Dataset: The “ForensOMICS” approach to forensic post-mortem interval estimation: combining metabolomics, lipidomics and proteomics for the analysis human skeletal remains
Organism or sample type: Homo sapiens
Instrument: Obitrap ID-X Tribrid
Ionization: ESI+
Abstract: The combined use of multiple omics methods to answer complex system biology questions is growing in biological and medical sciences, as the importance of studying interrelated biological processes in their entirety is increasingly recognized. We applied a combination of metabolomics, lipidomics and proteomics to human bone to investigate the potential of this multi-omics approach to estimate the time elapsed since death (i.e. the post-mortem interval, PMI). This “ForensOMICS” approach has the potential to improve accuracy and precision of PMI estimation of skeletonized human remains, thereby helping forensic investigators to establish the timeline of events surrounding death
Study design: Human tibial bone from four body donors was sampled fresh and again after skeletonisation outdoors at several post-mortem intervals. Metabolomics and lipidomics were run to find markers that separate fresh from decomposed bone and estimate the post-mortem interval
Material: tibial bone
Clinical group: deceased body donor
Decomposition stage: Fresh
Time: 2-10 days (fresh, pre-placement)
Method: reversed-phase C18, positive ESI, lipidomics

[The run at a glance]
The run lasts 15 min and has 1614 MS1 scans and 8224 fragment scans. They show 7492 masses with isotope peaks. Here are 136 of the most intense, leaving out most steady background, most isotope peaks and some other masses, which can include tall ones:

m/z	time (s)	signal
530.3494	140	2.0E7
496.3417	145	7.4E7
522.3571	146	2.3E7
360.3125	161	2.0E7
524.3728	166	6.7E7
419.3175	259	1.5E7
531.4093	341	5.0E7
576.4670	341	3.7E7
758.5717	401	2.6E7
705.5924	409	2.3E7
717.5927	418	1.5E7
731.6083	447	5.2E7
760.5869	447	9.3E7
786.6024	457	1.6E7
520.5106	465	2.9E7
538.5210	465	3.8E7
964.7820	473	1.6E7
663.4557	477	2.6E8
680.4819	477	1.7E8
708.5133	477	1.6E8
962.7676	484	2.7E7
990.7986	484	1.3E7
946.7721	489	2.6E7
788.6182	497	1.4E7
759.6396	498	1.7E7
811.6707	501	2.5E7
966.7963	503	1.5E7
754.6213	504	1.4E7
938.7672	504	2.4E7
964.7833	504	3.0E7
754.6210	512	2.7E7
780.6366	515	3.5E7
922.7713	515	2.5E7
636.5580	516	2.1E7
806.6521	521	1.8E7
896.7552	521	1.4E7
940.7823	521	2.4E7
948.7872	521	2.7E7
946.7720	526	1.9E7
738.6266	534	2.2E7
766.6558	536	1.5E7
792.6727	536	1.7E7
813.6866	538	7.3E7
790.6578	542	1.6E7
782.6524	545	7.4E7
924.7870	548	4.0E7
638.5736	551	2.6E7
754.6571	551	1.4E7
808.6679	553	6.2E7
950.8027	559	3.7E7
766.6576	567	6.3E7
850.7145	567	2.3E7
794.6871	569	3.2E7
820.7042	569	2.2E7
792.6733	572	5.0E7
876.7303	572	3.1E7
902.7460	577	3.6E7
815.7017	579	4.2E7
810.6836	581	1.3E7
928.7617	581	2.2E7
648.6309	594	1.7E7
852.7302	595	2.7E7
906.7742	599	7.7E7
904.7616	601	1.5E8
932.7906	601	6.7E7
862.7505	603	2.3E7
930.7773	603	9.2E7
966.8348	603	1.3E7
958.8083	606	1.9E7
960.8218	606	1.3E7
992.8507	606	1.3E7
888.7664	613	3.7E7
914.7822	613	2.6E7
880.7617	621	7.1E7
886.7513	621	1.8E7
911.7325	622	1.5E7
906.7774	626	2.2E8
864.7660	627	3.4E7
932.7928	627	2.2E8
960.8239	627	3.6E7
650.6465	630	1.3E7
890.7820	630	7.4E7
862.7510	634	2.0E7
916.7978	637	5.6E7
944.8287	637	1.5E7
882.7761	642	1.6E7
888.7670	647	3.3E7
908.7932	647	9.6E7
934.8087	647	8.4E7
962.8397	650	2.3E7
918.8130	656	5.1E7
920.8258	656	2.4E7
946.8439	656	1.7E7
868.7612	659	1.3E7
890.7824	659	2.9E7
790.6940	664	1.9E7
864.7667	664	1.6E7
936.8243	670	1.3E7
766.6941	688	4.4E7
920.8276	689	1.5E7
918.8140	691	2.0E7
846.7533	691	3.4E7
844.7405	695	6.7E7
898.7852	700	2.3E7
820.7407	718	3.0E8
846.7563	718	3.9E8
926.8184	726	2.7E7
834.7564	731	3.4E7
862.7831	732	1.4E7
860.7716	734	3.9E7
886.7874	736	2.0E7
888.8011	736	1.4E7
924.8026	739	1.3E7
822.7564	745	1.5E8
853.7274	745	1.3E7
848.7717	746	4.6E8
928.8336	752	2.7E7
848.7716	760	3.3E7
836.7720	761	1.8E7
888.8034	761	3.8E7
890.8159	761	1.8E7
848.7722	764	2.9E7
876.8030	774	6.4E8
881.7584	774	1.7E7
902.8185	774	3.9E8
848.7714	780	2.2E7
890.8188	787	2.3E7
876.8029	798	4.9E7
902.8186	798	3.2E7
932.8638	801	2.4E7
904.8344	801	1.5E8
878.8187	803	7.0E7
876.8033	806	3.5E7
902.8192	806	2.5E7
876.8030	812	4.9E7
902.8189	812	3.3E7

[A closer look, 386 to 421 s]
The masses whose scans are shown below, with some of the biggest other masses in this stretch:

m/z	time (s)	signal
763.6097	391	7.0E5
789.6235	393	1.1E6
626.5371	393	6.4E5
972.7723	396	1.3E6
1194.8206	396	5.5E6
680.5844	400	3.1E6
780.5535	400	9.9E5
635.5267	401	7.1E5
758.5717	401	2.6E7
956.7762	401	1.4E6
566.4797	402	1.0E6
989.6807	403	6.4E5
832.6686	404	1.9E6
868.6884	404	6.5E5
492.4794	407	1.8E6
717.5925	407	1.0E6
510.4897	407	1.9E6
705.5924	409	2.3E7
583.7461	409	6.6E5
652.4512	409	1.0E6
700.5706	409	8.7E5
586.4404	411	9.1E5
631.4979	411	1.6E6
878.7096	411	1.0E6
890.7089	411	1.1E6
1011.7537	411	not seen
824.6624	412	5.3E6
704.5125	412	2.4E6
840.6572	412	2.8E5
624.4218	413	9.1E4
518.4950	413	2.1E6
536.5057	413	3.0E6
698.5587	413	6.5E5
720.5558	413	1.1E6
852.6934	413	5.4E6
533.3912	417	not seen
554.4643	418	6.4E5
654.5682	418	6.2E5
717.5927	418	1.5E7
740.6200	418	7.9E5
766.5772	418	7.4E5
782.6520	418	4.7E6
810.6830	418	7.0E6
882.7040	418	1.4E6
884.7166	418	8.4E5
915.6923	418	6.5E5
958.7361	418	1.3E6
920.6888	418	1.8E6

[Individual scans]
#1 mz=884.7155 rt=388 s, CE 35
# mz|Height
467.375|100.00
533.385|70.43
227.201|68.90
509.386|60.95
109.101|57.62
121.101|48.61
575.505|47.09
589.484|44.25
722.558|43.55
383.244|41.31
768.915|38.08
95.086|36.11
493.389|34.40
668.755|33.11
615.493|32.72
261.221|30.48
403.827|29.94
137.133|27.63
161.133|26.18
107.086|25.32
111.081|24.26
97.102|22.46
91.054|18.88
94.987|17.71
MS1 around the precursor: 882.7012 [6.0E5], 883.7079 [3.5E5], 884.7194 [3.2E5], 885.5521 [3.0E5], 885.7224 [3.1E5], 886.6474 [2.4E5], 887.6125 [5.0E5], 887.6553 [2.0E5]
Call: Low-mass fragments fit 161.133 C12H17+, 137.133 C10H17+, 121.101 C9H13+, 111.081 C7H11O+, 109.101 C8H13+, 107.086 C8H11+, 97.102 C7H13+, 95.086 C7H11+, 91.054 C7H7+. Formula: undetermined. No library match.

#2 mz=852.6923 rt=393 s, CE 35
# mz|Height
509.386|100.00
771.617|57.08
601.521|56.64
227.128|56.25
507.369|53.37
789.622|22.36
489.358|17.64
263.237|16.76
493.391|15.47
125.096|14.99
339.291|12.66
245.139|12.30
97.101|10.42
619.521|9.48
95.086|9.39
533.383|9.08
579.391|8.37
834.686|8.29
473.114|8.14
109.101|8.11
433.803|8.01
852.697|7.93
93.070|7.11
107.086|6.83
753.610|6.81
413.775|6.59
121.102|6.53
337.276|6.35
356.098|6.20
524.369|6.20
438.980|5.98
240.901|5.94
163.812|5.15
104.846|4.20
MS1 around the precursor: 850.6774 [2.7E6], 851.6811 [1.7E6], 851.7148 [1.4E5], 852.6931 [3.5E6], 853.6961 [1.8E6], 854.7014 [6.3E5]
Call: Best ion formula, uncertain: C50H94NO9+. Estimated probability 0.65.
Peak formulas, by exact mass: 93.070 = C7H9+ | 95.086 = C7H11+ | 97.101 = C7H13+ | 107.086 = C8H11+ | 109.101 = C8H13+ | 121.102 = C9H13+ | 125.096 = C8H13O+ | 227.128 = C12H19O4+ | 245.139 = C12H21O5+ | 263.237 = C18H31O+ | 339.291 = C21H39O3+ | 493.391 = C30H53O5+ | 507.369 = C30H51O6+ | 509.386 = C30H53O6+ | 601.521 = C39H69O4+ | 771.617 = C48H83O7+ | 789.622 = C48H85O8+ | 834.686 = C50H92NO8+ (loss of H2O) | 852.697 = precursor

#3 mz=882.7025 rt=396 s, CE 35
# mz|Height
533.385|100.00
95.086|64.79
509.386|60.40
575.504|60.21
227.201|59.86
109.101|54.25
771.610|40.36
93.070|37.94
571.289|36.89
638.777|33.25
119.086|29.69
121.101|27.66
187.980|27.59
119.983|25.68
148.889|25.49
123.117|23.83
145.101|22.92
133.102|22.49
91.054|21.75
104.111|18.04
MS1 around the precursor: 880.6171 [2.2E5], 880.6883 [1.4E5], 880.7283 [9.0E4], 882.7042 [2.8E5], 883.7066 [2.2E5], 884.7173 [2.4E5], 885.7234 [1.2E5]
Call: Low-mass fragments fit 145.101 C11H13+, 123.117 C9H15+, 121.101 C9H13+, 119.086 C9H11+, 109.101 C8H13+, 95.086 C7H11+, 93.070 C7H9+, 91.054 C7H7+. Formula: undetermined. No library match.

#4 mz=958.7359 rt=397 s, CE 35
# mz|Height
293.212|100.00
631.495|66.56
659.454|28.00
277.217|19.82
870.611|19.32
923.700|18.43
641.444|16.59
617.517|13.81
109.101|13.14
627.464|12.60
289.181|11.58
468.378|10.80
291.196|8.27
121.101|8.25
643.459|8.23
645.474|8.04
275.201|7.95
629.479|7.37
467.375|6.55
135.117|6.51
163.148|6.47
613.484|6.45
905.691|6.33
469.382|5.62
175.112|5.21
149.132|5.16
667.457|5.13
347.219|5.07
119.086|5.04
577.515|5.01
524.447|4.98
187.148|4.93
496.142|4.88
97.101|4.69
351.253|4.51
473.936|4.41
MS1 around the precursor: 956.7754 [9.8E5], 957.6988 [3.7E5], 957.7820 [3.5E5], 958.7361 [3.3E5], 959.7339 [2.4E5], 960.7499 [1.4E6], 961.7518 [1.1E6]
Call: Mass differences fit H2O + NH3 to 923.700. Low-mass fragments fit 163.148 C12H19+, 149.132 C11H17+, 135.117 C10H15+, 121.101 C9H13+, 119.086 C9H11+, 109.101 C8H13+. Formula: undetermined. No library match.

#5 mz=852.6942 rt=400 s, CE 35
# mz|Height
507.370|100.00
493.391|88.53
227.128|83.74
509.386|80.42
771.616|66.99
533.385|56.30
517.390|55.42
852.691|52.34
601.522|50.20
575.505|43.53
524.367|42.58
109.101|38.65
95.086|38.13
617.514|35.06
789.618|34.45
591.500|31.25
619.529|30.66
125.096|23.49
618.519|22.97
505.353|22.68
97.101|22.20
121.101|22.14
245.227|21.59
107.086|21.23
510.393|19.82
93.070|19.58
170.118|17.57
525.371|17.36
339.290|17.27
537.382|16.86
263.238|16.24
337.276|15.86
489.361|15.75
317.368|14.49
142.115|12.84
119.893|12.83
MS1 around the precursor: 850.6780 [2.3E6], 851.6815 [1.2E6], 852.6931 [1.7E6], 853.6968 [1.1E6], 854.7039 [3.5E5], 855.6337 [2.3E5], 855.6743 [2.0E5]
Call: Best ion formula, uncertain: C50H94NO9+. Estimated probability 0.54.
Peak formulas, by exact mass: 93.070 = C7H9+ | 95.086 = C7H11+ | 97.101 = C7H13+ | 107.086 = C8H11+ | 109.101 = C8H13+ | 121.101 = C9H13+ | 125.096 = C8H13O+ | 170.118 = C9H16NO2+ | 227.128 = C12H19O4+ | 245.227 = C18H29+ | 263.238 = C18H31O+ | 337.276 = C24H35N+• | 339.290 = C21H39O3+ | 493.391 = C30H53O5+ | 507.370 = C30H51O6+ | 509.386 = C30H53O6+ | 575.505 = C37H67O4+ | 591.500 = C37H67O5+ | 601.522 = C39H69O4+ | 617.514 = C39H69O5+ | 619.529 = C39H71O5+ | 771.616 = C48H83O7+ | 852.691 = precursor

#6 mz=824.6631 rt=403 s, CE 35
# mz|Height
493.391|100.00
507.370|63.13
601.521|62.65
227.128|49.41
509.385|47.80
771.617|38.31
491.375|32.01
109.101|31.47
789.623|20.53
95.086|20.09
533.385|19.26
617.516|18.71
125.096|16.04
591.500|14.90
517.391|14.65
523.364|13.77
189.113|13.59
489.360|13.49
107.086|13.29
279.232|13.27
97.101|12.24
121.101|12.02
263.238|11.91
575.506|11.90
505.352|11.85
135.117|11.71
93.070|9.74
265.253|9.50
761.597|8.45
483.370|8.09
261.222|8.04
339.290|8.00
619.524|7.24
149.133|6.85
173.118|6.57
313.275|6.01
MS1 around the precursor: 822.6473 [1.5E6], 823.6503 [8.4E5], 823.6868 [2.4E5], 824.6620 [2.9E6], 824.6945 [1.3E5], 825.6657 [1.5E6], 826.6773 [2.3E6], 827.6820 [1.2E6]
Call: Best ion formula, uncertain: C48H90NO9+.
Peak formulas, by exact mass: 93.070 = C7H9+ | 95.086 = C7H11+ | 97.101 = C7H13+ | 107.086 = C8H11+ | 109.101 = C8H13+ | 121.101 = C9H13+ | 125.096 = C8H13O+ | 135.117 = C10H15+ | 149.133 = C11H17+ | 173.118 = C9H17O3+ | 189.113 = C9H17O4+ | 227.128 = C12H19O4+ | 261.222 = C18H29O+ | 263.238 = C18H31O+ | 265.253 = C18H33O+ | 279.232 = C18H31O2+ | 313.275 = C19H37O3+ | 339.290 = C21H39O3+ | 483.370 = C28H51O6+ | 491.375 = C30H51O5+ | 493.391 = C30H53O5+ | 507.370 = C30H51O6+ | 509.385 = C30H53O6+ | 523.364 = C30H51O7+ | 575.506 = C37H67O4+ | 591.500 = C37H67O5+ | 601.521 = C39H69O4+ | 617.516 = C39H69O5+ | 771.617 = C48H83O7+ (loss of 2 H2O + NH3) | 789.623 = C48H85O8+ (loss of H2O + NH3)

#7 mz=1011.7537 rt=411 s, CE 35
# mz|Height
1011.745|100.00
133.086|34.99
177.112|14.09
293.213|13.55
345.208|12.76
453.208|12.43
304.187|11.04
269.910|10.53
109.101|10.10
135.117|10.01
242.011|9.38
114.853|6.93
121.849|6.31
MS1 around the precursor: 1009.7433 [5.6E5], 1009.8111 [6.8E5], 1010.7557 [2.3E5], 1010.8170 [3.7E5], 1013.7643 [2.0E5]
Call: Low-mass fragments fit 135.117 C10H15+, 109.101 C8H13+. Formula: undetermined. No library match.

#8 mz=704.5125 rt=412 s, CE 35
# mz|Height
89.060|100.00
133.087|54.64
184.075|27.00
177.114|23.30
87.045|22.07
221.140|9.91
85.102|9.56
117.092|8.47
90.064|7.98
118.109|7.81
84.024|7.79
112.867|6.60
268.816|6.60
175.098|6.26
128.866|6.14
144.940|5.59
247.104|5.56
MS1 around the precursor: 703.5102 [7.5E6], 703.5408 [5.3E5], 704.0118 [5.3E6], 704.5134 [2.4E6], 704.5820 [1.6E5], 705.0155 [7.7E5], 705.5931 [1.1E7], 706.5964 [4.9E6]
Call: Low-mass fragments fit 89.060 C4H9O2+, 87.045 C4H7O2+, 85.102 C6H13+. Formula: undetermined. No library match. The spectrum may be mixed.

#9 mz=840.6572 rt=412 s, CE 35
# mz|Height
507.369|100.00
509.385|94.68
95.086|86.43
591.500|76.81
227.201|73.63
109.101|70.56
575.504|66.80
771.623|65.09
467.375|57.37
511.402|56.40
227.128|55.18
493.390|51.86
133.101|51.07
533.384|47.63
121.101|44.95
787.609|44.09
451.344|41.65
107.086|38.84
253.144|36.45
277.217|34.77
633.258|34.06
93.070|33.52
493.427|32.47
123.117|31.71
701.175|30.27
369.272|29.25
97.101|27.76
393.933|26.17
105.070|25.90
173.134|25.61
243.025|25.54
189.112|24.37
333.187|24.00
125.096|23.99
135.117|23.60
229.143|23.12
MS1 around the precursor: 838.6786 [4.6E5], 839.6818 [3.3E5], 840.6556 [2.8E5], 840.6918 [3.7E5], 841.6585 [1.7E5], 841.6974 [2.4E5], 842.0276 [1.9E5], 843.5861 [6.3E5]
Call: Low-mass fragments fit 135.117 C10H15+, 125.096 C8H13O+, 123.117 C9H15+, 121.101 C9H13+, 109.101 C8H13+, 107.086 C8H11+, 105.070 C8H9+, 97.101 C7H13+, 95.086 C7H11+, 93.070 C7H9+. Formula: undetermined. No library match. The spectrum may be mixed.

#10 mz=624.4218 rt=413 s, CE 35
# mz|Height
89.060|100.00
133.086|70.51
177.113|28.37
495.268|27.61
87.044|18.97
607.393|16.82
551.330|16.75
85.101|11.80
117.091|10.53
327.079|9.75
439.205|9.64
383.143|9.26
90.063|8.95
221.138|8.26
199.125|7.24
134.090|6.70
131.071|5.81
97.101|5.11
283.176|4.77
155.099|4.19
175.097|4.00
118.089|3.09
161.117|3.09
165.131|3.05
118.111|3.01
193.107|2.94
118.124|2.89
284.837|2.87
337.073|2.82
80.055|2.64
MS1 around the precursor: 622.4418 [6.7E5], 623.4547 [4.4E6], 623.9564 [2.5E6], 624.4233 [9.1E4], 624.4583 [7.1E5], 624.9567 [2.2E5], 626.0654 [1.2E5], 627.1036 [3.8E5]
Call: Low-mass fragments fit 131.071 C6H11O3+, 117.091 C6H13O2+, 97.101 C7H13+, 89.060 C4H9O2+, 87.044 C4H7O2+, 85.101 C6H13+. Formula: undetermined. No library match. The spectrum may be mixed.

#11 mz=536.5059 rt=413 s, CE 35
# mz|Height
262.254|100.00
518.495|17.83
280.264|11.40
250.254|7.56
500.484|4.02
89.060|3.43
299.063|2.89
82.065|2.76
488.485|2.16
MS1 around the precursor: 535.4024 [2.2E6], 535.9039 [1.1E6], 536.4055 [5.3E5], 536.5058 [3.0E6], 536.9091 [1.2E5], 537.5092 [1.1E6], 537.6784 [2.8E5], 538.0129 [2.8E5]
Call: A weak lead: Cer 34:2;O2, C34H65NO3, [M+H]+. Estimated probability 0.52.
Peak formulas, by exact mass: 250.254 = C17H32N+ | 262.254 = C18H32N+ | 280.264 = C18H34NO+ | 500.484 = C34H62NO+ (loss of 2 H2O) | 518.495 = C34H64NO2+ (loss of H2O)

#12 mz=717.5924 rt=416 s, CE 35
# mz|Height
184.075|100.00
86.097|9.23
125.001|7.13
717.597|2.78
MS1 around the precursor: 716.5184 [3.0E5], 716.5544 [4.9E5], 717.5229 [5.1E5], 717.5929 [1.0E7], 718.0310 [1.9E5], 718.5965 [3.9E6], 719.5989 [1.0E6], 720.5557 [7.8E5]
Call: Ion C40H82N2O6P+, likely [M+H]+ of C40H81N2O6P; structure open. Estimated probability 0.93. Class: Sphingolipids. A better scan would help confirm this.
Peak formulas, by exact mass: 86.097 = C5H12N+ | 125.001 = C2H6O4P+ | 184.075 = C12H10NO+ | 717.597 = precursor

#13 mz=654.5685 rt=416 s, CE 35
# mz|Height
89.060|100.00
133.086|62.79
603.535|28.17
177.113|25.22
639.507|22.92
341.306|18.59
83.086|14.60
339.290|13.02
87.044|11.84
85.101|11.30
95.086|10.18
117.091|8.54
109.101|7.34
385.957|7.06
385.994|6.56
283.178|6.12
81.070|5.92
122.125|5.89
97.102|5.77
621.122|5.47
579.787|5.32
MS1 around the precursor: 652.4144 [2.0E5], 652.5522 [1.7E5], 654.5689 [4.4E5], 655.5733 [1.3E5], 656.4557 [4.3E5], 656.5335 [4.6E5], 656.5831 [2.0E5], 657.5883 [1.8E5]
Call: Ion C39H76NO6+, likely [M+NH4]+ of C39H72O6; structure open. Estimated probability 0.77.
Possible structures for C39H72O6 [M+NH4]+ (probability): CCCCCCCCC=CCCCCCCCC(=O)OCC(COO)OC(=O)CCCCCCCC=CCCCCCCCC: 15% | CCCCCCCCC=CCCCCCCCC(=O)OCC(COC(=O)CCCCCCCC=CCCCCCCCC)OO: 6% | none of these: 79%
Peak formulas, by exact mass: 81.070 = C6H9+ | 83.086 = C6H11+ | 85.101 = C6H13+ | 87.044 = C4H7O2+ | 95.086 = C7H11+ | 97.102 = C7H13+ | 109.101 = C8H13+ | 117.091 = C6H13O2+ | 339.290 = C21H39O3+ | 341.306 = C21H41O3+

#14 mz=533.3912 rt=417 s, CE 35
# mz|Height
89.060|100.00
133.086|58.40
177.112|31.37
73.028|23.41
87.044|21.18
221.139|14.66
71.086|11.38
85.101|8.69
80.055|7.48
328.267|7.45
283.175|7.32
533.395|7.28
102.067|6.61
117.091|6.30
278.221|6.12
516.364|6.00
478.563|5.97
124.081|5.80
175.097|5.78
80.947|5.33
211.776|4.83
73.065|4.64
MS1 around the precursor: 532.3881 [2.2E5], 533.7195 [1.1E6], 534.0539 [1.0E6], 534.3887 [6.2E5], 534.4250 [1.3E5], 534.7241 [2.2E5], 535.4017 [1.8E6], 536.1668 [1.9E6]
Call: Low-mass fragments fit 117.091 C6H13O2+, 89.060 C4H9O2+, 87.044 C4H7O2+, 85.101 C6H13+, 73.028 C3H5O2+, 71.086 C5H11+. Formula candidates: C26H53N4O7+ 0.35. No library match.

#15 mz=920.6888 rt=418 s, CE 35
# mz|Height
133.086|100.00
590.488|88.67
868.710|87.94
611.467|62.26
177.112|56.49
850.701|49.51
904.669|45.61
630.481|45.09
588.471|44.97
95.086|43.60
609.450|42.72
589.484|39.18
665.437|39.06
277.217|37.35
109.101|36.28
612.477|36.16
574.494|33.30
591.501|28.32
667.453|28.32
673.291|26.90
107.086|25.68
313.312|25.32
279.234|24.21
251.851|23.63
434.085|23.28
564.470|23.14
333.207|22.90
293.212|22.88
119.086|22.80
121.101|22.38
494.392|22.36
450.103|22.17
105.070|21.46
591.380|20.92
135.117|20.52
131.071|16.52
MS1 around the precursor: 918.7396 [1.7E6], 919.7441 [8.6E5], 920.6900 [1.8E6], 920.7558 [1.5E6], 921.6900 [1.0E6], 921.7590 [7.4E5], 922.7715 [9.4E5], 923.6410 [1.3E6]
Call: Low-mass fragments fit 135.117 C10H15+, 121.101 C9H13+, 119.086 C9H11+, 109.101 C8H13+, 107.086 C8H11+, 105.070 C8H9+, 95.086 C7H11+. Formula: undetermined. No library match.

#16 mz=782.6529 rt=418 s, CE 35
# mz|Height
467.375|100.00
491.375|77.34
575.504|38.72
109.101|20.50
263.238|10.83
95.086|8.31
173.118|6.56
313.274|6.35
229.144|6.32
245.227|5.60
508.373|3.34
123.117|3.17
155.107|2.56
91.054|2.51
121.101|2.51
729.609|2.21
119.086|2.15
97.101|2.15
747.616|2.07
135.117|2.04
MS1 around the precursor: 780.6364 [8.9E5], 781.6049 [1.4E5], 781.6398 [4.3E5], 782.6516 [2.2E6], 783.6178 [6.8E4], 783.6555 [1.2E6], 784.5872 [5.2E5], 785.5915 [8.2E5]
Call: Best ion formula, uncertain: C46H88NO8+.
Peak formulas, by exact mass: 95.086 = C7H11+ | 109.101 = C8H13+ | 173.118 = C9H17O3+ | 229.144 = C12H21O4+ | 245.227 = C18H29+ | 263.238 = C18H31O+ | 313.274 = C19H37O3+ | 467.375 = C28H51O5+ | 575.504 = C37H67O4+

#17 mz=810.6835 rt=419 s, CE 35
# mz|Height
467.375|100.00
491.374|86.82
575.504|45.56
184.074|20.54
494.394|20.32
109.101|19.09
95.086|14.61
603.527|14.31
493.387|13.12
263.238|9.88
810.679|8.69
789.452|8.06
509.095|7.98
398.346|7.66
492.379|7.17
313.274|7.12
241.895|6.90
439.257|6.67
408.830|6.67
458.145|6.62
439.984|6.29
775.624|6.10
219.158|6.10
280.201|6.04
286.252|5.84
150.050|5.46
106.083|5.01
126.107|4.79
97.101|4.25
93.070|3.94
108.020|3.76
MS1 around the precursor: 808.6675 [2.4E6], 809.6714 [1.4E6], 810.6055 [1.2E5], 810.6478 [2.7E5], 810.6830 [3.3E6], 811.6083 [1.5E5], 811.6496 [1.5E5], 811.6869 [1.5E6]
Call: Best ion formula, uncertain: C48H92NO8+.
Peak formulas, by exact mass: 95.086 = C7H11+ | 97.101 = C7H13+ | 109.101 = C8H13+ | 263.238 = C18H31O+ | 286.252 = C20H32N+ | 313.274 = C19H37O3+ | 467.375 = C28H51O5+ | 493.387 = C30H53O5+ | 575.504 = C37H67O4+ | 810.679 = precursor

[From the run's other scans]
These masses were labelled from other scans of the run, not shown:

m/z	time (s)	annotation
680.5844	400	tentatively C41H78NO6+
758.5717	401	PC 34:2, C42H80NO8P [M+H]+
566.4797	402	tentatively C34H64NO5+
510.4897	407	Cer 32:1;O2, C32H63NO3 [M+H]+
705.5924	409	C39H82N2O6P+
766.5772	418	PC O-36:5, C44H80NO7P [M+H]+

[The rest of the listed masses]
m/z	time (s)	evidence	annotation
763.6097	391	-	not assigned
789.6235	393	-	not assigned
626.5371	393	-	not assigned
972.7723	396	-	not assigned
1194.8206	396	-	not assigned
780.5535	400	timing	probably [M+Na]+ of the molecule that gives 758.5717 (PC 34:2)
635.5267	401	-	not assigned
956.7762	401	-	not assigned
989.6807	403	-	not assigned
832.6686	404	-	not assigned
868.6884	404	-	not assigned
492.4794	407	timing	probably [M+H-H2O]+ of the molecule that gives 510.4897 (Cer 32:1;O2)
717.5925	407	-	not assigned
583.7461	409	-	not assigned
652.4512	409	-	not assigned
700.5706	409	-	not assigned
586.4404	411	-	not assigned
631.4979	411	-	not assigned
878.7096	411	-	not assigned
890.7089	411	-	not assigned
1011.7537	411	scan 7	not assigned
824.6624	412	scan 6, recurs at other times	tentatively C48H90NO9+ (perhaps background, or a peak's tail)
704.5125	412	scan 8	not assigned
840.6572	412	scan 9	not assigned
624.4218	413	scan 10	not assigned
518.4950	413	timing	probably [M+H-H2O]+ of the molecule that gives 536.5057 (tentatively Cer 34:2;O2)
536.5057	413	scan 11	tentatively Cer 34:2;O2, C34H65NO3 [M+H]+
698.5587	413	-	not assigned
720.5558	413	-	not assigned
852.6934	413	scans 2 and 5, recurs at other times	tentatively C50H94NO9+ (perhaps background, or a peak's tail)
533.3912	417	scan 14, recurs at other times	not assigned (perhaps background, or a peak's tail)
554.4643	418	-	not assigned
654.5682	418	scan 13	probably C39H72O6 [M+NH4]+
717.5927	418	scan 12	probably C40H81N2O6P [M+H]+
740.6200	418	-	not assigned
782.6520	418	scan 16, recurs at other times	tentatively C46H88NO8+ (perhaps background, or a peak's tail)
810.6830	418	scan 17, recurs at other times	tentatively C48H92NO8+ (perhaps background, or a peak's tail)
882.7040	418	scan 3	not assigned
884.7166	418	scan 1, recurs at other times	not assigned (perhaps background, or a peak's tail)
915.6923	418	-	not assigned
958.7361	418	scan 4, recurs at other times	not assigned (perhaps background, or a peak's tail)
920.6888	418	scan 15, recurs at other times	not assigned (perhaps background, or a peak's tail)

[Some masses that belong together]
- At 401 s, 2 masses probably come from one molecule, PC 34:2 (C42H80NO8P): 758.5717 [M+H]+ and 780.5535 [M+Na]+.
- At 407 s, 2 masses probably come from one molecule, Cer 32:1;O2 (C32H63NO3): 510.4897 [M+H]+ and 492.4794 [M+H-H2O]+.
- At 413 s, 2 masses probably come from one molecule, tentatively Cer 34:2;O2 (C34H65NO3): 536.5057 [M+H]+ and 518.4950 [M+H-H2O]+.